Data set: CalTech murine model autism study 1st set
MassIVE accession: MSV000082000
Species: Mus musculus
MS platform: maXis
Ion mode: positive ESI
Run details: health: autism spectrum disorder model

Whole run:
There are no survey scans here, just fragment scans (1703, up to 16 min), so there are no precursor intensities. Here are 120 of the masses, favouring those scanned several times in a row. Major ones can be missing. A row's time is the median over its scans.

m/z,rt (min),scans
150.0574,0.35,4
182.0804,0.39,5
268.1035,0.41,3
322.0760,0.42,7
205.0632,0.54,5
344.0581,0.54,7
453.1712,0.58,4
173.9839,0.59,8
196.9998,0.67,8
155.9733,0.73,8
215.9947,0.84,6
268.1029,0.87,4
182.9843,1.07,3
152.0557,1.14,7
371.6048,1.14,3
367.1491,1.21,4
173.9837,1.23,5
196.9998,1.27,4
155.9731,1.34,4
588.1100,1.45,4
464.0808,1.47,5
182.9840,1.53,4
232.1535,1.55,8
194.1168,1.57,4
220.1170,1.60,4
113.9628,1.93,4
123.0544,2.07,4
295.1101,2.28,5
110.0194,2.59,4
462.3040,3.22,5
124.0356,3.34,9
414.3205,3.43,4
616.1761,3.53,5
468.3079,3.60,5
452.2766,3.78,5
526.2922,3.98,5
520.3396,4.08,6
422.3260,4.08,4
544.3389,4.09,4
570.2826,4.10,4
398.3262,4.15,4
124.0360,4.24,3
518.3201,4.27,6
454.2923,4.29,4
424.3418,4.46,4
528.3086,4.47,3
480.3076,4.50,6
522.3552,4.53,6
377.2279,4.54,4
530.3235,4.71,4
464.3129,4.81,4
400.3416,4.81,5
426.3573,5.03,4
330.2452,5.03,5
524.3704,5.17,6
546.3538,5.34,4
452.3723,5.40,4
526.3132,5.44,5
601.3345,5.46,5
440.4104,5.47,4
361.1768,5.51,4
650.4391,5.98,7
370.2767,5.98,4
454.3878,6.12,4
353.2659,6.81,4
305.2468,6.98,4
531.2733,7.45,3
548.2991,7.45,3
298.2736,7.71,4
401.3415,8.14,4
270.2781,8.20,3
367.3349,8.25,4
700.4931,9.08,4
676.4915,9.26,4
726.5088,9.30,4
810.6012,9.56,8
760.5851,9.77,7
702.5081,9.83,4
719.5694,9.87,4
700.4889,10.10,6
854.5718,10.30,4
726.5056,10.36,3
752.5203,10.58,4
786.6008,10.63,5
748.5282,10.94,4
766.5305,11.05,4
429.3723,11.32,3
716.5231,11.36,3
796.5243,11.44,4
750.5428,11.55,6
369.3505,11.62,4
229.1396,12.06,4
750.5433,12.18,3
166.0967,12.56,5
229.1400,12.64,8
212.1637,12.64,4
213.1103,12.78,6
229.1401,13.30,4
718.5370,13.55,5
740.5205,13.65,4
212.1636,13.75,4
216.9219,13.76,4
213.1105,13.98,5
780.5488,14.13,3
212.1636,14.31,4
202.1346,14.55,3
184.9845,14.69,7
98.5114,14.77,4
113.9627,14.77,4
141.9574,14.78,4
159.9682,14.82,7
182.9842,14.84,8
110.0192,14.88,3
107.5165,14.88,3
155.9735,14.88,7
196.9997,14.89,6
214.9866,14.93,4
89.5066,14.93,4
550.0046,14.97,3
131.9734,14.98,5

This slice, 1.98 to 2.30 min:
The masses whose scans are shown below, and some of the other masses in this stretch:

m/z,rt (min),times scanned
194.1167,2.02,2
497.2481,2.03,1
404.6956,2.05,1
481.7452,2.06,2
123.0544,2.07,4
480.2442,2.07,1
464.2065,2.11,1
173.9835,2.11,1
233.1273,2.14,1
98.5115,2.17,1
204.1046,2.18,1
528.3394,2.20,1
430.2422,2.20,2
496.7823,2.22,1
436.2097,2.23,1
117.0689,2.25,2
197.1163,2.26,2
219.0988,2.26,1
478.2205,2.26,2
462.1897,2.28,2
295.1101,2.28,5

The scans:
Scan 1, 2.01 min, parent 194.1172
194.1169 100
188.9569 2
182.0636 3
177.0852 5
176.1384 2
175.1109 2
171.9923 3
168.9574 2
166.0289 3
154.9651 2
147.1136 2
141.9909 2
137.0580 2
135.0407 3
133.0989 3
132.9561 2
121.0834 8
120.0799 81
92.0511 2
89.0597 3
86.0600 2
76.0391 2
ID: Likely formula C11H15NO2 ([M+H]+, ion C11H16NO2+). A better scan would help confirm this. (p = 0.88).
Annotated peaks:
120.0799 C8H10N+ loss of C3H6O2
194.1169 C11H16NO2+ (precursor)

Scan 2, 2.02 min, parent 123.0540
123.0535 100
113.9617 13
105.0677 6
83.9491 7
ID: Likely inorganic or metal-containing ion. A better scan would help confirm this. (p = 0.77)

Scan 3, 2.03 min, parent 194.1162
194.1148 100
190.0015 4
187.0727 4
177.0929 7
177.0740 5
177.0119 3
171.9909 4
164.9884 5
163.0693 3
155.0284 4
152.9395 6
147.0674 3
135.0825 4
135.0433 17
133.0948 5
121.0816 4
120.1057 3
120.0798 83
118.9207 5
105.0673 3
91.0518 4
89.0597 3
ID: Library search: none. Formula candidates: C11H16NO2+ 0.40. Neutral losses: C3H9N to 135.0433. By mass alone: 120.0798 C8H10N+.

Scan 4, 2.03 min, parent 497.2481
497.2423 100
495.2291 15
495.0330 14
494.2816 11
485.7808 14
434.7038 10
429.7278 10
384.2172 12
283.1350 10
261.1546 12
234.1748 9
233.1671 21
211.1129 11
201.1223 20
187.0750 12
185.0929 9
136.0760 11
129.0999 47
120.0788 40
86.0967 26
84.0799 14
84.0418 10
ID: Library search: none. Formula: undetermined. By mass alone: 136.0760 C8H10NO+, 86.0967 C5H12N+, 84.0799 C5H10N+.

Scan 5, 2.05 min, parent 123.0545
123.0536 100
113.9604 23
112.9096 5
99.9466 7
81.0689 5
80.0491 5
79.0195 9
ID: Likely inorganic or metal-containing ion. (p = 0.80)

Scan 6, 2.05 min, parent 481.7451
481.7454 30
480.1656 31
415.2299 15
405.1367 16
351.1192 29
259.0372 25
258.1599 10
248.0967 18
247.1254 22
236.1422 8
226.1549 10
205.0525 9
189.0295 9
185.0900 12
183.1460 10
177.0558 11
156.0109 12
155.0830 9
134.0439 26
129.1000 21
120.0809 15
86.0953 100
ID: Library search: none. Formula: undetermined. By mass alone: 120.0809 C8H10N+, 86.0953 C5H12N+.

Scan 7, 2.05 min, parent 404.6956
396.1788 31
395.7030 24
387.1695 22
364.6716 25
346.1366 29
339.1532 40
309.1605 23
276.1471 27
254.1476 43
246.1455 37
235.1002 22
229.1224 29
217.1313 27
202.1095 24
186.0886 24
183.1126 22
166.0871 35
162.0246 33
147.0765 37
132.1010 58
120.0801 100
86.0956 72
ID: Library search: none. Formula: undetermined. By mass alone: 120.0801 C8H10N+, 86.0956 C5H12N+.

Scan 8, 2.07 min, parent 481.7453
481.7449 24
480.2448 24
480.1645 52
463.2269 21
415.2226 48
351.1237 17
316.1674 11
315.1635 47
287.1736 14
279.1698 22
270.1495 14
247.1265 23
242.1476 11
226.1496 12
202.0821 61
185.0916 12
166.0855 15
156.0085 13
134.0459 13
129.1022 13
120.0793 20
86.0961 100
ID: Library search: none. Formula: undetermined. By mass alone: 129.1022 C6H13N2O+, 86.0961 C5H12N+.

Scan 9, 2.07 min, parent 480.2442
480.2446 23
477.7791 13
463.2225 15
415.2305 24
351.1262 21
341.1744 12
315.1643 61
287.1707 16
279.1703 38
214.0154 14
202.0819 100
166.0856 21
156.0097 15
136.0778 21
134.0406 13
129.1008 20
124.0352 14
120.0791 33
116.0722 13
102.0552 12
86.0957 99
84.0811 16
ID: Tentative composition C22H34N5O7+. (p = 0.57).
Annotated peaks:
84.0811 C5H10N+
86.0957 C5H12N+
102.0552 C4H8NO2+
129.1008 C6H13N2O+
166.0856 C9H12NO2+
202.0819 C7H12N3O4+
279.1703 C15H23N2O3+
287.1707 C12H23N4O4+
315.1643 C13H23N4O5+
351.1262 C15H19N4O6+
480.2446 C22H34N5O7+ (precursor)
Possible structures for C22H33N5O7 [M+H]+ (probability):
CCC(C)C(NC(=O)C(CC(N)=O)NC(=O)C(N)CO)C(=O)NC(Cc1ccccc1)C(=O)O (in silico): 0.05
CC(C)CC(NC(=O)C(Cc1ccccc1)NC(=O)CNC(=O)CNC(=O)C(N)CO)C(=O)O: 0.04
CC(C)CC(NC(=O)CNC(=O)C(CO)NC(=O)CN)C(=O)NC(Cc1ccccc1)C(=O)O (in silico): 0.03
other: 0.88

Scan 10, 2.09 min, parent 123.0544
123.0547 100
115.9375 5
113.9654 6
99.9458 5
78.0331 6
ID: Tentative composition C6H7N2O+.

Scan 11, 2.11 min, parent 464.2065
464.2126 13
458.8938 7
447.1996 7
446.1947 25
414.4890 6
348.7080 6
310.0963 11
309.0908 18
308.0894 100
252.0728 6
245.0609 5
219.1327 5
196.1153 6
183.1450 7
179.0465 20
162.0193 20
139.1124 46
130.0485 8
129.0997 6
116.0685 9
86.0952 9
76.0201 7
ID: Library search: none. Formula: undetermined. Neutral losses: H2O to 446.1947. By mass alone: 130.0485 C5H8NO3+, 86.0952 C5H12N+.

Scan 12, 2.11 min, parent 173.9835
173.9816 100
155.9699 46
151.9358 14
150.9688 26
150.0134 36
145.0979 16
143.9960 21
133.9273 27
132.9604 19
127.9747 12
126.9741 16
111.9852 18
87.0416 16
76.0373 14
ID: Likely inorganic or metal-containing ion. (p = 0.65)

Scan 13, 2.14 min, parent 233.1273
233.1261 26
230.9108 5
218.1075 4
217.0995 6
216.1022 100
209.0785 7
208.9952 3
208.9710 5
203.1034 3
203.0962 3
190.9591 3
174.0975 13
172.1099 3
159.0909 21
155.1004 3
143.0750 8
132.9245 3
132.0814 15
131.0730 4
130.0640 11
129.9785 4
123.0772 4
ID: Likely formula C13H16N2O2 ([M+H]+, ion C13H17N2O2+). A better scan would help confirm this. (p = 0.83).
Annotated peaks:
130.0640 C9H8N+
159.0909 C10H11N2+ loss of C3H6O2
216.1022 C13H14NO2+ loss of NH3
233.1261 C13H17N2O2+ (precursor)
Possible structures for C13H16N2O2 [M+H]+ (probability):
Tryptophan ethyl ester, CCOC(=O)C(N)Cc1c[nH]c2ccccc12: 0.22
other: 0.78

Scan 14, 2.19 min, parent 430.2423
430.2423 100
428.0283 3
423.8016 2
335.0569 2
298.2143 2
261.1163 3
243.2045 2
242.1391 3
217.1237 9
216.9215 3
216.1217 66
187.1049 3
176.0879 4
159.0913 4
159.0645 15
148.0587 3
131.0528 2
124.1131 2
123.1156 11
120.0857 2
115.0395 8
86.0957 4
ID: Tentative composition C21H36NO8+. A better scan would help confirm this. (p = 0.74).
Annotated peaks:
86.0957 C5H12N+
123.1156 C9H15+
148.0587 C5H10NO4+
159.0645 C7H11O4+
216.1217 C10H18NO4+
430.2423 C21H36NO8+ (precursor)

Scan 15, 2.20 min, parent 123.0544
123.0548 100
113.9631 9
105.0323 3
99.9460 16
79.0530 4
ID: Tentative composition C6H7N2O+. A better scan would help confirm this.

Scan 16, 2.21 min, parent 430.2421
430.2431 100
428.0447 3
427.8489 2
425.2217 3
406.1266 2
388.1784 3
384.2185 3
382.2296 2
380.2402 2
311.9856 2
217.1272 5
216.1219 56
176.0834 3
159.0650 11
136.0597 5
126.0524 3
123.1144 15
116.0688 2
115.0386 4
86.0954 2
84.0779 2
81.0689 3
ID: Tentative composition C21H36NO8+. (p = 0.55).
Annotated peaks:
81.0689 C6H9+
86.0954 C5H12N+
115.0386 C5H7O3+
136.0597 C4H10NO4+
159.0650 C7H11O4+
216.1219 C10H18NO4+
430.2431 C21H36NO8+ (precursor)

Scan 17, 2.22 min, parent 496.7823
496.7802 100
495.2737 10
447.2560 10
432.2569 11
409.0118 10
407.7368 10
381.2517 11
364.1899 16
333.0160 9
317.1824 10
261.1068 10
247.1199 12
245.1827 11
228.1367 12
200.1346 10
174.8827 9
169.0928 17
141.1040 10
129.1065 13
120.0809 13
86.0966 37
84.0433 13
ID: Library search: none. Formula: undetermined. By mass alone: 120.0809 C8H10N+, 86.0966 C5H12N+, 84.0433 C4H6NO+.

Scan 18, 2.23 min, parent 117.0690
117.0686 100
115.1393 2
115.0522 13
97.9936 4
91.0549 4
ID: Composition C9H9+; not identified further. A better scan would help confirm this.

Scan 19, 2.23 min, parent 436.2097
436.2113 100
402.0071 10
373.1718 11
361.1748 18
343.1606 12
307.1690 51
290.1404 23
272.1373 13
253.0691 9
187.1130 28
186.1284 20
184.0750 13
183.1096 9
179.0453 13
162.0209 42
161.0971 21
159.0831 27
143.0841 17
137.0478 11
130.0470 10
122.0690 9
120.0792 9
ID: [M+H]+ of C18H33N3O7S; a weak lead is Glutamyl-S-(C8H17O)-cysteinylglycine, CCCCCCCC(O)SCC(NC(=O)CCC(N)C(=O)O)C(=O)NCC(=O)O or something close to it. (p = 0.56).
Annotated peaks:
120.0792 C8H10N+
143.0841 C11H11+
159.0831 C8H15OS+
162.0209 C5H8NO3S+
179.0453 C8H7N2O3+
272.1373 C15H18N3O2+
290.1404 C13H24NO4S+
307.1690 C13H27N2O4S+
343.1606 C16H25NO7+•
436.2113 C18H34N3O7S+ (precursor)
Possible structures for C18H33N3O7S [M+H]+ (probability):
Glutamyl-S-(C8H17O)-cysteinylglycine, CCCCCCCC(O)SCC(NC(=O)CCC(N)C(=O)O)C(=O)NCC(=O)O: 0.11
NC(CCC(=O)NC(CSCCCCCCCCO)C(=O)NCC(=O)O)C(=O)O (in silico): 0.05
CCC(O)CCCCCSCC(NC(=O)CCC(N)C(=O)O)C(=O)NCC(=O)O (in silico): 0.04
other: 0.80

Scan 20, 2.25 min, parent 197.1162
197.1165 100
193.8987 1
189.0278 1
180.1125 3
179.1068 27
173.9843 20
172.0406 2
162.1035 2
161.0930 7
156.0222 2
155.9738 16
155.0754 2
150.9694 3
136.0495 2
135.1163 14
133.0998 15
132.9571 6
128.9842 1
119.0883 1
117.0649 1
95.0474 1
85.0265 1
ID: Likely Loliolide, CC1(C)CC(O)CC2(C)OC(=O)C=C12 (C11H16O3, [M+H]+). (p = 0.84).
Annotated peaks:
133.0998 C10H13+ loss of CH2O2 + H2O
135.1163 C10H15+ loss of CH2O3
179.1068 C11H15O2+ loss of H2O
197.1165 C11H17O3+ (precursor)
Possible structures for C11H16O3 [M+H]+ (probability):
Loliolide, CC1(C)CC(O)CC2(C)OC(=O)C=C12: 0.84
other: 0.16

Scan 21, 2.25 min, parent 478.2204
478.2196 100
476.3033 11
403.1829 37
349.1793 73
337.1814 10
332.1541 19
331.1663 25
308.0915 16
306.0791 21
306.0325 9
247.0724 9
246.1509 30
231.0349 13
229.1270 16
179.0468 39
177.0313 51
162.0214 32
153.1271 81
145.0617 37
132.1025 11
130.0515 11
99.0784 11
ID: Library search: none. Formula: undetermined. Neutral losses: C5H7NO3 to 349.1793. By mass alone: 153.1271 C10H17O+.

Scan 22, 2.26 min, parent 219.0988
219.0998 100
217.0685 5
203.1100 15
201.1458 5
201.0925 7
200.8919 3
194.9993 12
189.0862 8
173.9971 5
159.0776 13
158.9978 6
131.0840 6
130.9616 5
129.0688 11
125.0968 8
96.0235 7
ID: Comes out with scan 20, and together they fit one molecule, C11H16O3, as [M+H]+ there and [M+Na]+ here. Without that clue: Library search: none. Formula: undetermined. Neutral losses: C2H4O2 to 159.0776. By mass alone: 129.0688 C10H9+.

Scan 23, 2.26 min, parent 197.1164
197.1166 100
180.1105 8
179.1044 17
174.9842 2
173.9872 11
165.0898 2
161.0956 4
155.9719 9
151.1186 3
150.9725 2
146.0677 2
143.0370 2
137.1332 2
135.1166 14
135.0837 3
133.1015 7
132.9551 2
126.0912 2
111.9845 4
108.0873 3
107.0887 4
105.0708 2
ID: Composition C11H17O3+; not identified further. A better scan would help confirm this.

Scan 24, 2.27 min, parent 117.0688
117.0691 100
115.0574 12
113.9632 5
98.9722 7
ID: Composition C9H9+; not identified further. A better scan would help confirm this.

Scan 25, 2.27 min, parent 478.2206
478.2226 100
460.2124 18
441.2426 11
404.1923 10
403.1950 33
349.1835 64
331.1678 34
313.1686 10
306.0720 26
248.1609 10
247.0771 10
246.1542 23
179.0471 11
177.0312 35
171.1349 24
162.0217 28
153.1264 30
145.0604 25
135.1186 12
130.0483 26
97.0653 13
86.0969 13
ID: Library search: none. Formula: undetermined. By mass alone: 97.0653 C6H9O+, 86.0969 C5H12N+.

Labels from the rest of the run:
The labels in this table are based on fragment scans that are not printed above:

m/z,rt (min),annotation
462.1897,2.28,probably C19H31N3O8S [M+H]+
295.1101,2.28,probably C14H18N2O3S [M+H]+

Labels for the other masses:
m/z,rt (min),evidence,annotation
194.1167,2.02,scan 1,probably C11H15NO2 [M+H]+
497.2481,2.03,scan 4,unassigned
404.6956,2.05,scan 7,unassigned
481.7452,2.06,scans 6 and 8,unassigned
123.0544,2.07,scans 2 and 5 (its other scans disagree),probably an inorganic or metal-containing ion
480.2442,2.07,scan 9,tentatively C22H34N5O7+
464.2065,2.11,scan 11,unassigned
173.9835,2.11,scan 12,probably an inorganic or metal-containing ion
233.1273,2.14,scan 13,probably C13H16N2O2 [M+H]+
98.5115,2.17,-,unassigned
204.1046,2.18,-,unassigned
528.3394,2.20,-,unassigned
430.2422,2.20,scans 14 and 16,tentatively C21H36NO8+
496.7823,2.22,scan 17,unassigned
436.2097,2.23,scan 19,"tentatively Glutamyl-S-(C8H17O)-cysteinylglycine or an isomer, C18H33N3O7S [M+H]+"
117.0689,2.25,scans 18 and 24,probably C9H9+
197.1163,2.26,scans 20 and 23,"likely Loliolide, C11H16O3 [M+H]+"
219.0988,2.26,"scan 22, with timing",probably [M+Na]+ of the molecule that gives 197.1163 (likely Loliolide)
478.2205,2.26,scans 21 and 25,unassigned

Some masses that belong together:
- At 2.26 min, 2 masses probably come from one molecule, likely Loliolide (C11H16O3): 197.1163 [M+H]+ and 219.0988 [M+Na]+.